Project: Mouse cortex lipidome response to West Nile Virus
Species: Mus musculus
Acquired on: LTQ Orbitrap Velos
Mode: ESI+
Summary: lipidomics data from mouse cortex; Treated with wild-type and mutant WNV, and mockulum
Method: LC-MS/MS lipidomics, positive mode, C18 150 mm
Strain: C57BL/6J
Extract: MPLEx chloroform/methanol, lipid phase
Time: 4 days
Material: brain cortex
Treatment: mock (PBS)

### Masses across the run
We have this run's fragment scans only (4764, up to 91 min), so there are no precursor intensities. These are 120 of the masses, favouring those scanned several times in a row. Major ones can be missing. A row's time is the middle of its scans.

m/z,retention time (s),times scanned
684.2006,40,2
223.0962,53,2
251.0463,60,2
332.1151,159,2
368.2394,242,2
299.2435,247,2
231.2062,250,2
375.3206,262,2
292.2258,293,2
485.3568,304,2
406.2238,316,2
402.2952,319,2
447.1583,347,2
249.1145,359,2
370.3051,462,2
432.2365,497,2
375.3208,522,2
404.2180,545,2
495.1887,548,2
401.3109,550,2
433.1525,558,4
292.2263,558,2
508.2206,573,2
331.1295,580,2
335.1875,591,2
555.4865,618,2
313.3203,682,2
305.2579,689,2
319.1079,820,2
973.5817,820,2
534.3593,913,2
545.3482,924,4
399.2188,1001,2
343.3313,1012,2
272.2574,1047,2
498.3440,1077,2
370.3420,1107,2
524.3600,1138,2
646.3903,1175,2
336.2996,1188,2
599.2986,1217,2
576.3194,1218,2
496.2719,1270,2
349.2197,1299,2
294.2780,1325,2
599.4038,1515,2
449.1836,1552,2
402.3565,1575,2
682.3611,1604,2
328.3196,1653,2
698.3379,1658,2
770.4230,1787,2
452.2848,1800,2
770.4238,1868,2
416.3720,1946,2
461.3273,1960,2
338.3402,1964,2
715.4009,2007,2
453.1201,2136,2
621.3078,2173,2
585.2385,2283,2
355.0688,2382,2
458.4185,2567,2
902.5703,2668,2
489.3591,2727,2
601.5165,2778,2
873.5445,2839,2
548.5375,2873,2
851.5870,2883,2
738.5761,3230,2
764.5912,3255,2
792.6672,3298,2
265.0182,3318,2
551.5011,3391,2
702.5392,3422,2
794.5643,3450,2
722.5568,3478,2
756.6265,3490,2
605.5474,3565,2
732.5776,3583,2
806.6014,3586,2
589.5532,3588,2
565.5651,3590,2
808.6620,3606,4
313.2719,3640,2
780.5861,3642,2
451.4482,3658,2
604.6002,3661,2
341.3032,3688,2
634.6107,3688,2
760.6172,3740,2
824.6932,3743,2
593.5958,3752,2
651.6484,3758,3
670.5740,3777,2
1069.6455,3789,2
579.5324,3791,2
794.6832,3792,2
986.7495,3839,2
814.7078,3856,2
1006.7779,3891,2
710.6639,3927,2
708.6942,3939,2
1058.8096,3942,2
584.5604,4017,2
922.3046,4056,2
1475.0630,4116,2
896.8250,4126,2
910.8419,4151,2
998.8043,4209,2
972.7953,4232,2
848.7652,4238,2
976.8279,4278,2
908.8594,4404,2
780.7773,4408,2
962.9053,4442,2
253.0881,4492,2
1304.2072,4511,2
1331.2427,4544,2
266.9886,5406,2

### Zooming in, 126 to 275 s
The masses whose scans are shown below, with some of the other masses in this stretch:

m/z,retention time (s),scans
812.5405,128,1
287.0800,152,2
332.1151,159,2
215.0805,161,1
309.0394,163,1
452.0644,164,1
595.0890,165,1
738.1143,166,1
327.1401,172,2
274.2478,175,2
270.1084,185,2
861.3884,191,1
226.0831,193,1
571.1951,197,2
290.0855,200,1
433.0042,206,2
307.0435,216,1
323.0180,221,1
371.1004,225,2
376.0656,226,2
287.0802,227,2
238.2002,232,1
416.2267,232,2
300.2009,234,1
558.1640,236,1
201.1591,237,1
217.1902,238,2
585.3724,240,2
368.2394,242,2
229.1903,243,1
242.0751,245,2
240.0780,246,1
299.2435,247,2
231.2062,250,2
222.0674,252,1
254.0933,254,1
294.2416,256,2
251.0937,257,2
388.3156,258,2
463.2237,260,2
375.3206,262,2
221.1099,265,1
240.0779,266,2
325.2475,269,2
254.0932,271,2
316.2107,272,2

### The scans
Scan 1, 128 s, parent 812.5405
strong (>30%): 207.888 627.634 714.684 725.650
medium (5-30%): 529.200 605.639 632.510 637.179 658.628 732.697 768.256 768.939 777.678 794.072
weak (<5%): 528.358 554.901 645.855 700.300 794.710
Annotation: Tentative composition C44H79NO10P+. Much of the strong signal is not assigned to this ion.

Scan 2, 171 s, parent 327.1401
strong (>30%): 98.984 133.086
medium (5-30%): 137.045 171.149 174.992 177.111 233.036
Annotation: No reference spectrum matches. No confident formula. Low-mass fragments fit 133.086 C6H13O3+. Possible markers: 133.086 (polyethylene glycol unit).

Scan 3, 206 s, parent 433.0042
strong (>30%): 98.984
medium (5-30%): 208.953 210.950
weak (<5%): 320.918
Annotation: Reads as inorganic or metal-containing ion. (p = 0.80)

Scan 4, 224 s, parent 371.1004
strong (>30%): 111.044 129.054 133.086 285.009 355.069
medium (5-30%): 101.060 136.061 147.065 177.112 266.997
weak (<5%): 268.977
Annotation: Reads as siloxane background ion. (p = 0.95)

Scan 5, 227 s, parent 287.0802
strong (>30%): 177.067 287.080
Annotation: Tentative composition C9H21O6P2+. (p = 0.67).
Possible structures for C9H20O6P2 [M+H]+ (probability):
0.29 CCC1(COP(C)(=O)OC)COP(C)(=O)OC1
0.71 other

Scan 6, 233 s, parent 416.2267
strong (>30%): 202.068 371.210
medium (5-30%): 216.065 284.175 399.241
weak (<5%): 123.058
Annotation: Composition C20H34NO8+; not identified further. A better scan would help confirm this.

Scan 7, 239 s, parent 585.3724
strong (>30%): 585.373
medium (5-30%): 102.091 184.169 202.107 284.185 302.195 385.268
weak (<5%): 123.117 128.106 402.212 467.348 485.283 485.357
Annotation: Ion C30H53N2O9+, likely [M+H]+ of C30H52N2O9; structure open. (p = 0.72)

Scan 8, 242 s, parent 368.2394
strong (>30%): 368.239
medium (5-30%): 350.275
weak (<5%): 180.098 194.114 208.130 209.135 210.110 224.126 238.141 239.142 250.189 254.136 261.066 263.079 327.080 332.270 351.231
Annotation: Tentative composition C18H35NNaO5+. This ion alone may not settle the call.

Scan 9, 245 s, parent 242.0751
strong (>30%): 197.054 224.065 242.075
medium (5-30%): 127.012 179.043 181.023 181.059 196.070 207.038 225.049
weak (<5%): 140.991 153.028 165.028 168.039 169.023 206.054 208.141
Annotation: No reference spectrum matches. No confident formula. Mass differences fit NH3 to 225.049, H2O to 224.065, H2O + NH3 to 207.038, CH3NO to 197.054.

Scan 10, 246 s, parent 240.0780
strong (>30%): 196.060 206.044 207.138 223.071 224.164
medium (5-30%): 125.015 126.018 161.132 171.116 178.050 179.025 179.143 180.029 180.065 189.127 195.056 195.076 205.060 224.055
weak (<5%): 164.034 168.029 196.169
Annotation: Tentative composition C12H15ClNO2+. A better scan would help confirm this. Much of the strong signal is not assigned to this ion.

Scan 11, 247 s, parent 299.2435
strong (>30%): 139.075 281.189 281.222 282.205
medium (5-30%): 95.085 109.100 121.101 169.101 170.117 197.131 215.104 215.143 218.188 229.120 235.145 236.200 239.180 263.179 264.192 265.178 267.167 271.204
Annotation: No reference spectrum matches. No confident formula. Low-mass fragments fit 170.117 C9H16NO2+, 121.101 C9H13+, 109.100 C8H13+, 95.085 C7H11+.

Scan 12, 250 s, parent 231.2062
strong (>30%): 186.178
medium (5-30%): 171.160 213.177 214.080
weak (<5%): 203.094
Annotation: Tentative composition C12H27N2O2+. A better scan would help confirm this. Much of the strong signal is not assigned to this ion.

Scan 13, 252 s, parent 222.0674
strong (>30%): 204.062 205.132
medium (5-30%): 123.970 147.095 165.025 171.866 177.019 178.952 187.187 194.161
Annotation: Composition C12H13ClNO+; not identified further. A better scan would help confirm this. Much of the strong signal is not assigned to this ion.

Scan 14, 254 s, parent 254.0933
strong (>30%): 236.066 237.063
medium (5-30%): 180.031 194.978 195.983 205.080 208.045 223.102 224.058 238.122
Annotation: Composition C13H17ClNO2+; not identified further. A better scan would help confirm this.

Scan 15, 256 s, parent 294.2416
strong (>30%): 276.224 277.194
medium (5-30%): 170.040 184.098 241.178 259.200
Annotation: Composition C18H32NO2+; not identified further. A better scan would help confirm this. Much of the strong signal is not assigned to this ion.

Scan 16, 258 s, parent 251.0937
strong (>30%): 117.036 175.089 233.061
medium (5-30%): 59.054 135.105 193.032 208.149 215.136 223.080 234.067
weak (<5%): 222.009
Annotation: Composition C13H16ClN2O+; not identified further. A better scan would help confirm this.

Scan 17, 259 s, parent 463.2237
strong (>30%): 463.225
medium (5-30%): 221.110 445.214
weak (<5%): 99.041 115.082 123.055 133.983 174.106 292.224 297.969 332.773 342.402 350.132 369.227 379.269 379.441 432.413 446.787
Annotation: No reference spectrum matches. Formula candidates: C16H31N8O8+ 0.11. Mass differences fit H2O to 445.214. Low-mass fragments fit 123.055 C6H7N2O+.

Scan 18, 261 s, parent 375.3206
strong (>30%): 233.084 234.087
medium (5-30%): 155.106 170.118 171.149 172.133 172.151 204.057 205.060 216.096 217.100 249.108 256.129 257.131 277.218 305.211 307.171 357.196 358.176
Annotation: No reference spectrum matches. No confident formula. Low-mass fragments fit 172.133 C9H18NO2+, 171.149 C9H19N2O+, 170.118 C9H16NO2+.

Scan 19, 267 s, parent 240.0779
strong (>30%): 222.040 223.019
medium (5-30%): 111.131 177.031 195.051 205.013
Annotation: Composition C12H15ClNO2+; not identified further. A better scan would help confirm this. Much of the strong signal is not assigned to this ion.

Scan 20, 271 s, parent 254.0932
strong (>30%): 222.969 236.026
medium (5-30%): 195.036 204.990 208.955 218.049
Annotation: Composition C13H17ClNO2+; not identified further. A better scan would help confirm this. Much of the strong signal is not assigned to this ion.

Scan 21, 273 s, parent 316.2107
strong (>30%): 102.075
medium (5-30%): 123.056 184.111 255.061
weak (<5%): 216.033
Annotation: Composition C16H30NO5+; not identified further. A better scan would help confirm this.

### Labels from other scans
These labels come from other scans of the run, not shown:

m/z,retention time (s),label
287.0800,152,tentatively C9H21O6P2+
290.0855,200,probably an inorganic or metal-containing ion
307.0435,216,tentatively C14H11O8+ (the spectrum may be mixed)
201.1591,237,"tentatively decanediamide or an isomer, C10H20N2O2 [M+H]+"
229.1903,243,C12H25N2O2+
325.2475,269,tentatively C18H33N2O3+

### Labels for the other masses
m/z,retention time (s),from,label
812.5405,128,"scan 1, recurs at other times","tentatively C44H79NO10P+ (the spectrum may be mixed) (perhaps background, or a peak's tail)"
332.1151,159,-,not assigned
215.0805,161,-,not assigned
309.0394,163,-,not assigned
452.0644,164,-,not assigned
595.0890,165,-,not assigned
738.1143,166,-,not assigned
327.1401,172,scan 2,not assigned
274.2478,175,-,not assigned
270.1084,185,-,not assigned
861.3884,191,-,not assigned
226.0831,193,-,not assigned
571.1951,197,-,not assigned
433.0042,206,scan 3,probably an inorganic or metal-containing ion
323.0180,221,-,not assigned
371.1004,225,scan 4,probably a siloxane background ion
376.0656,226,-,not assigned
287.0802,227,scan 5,tentatively C9H21O6P2+
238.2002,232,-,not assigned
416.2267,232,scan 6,probably C20H34NO8+
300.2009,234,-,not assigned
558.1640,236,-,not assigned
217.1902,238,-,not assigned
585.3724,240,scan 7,probably C30H52N2O9 [M+H]+
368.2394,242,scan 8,tentatively C18H35NNaO5+
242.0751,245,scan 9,not assigned
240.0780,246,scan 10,tentatively C12H15ClNO2+ (the spectrum may be mixed)
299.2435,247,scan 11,not assigned
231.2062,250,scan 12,tentatively C12H27N2O2+ (the spectrum may be mixed)
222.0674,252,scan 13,probably C12H13ClNO+ (the spectrum may be mixed)
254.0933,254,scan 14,probably C13H17ClNO2+
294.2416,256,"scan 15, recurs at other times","probably C18H32NO2+ (the spectrum may be mixed) (perhaps background, or a peak's tail)"
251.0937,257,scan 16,probably C13H16ClN2O+
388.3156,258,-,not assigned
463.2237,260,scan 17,not assigned
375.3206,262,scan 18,not assigned
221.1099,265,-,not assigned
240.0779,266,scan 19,probably C12H15ClNO2+ (the spectrum may be mixed)
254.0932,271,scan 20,probably C13H17ClNO2+ (the spectrum may be mixed)
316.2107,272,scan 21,probably C16H30NO5+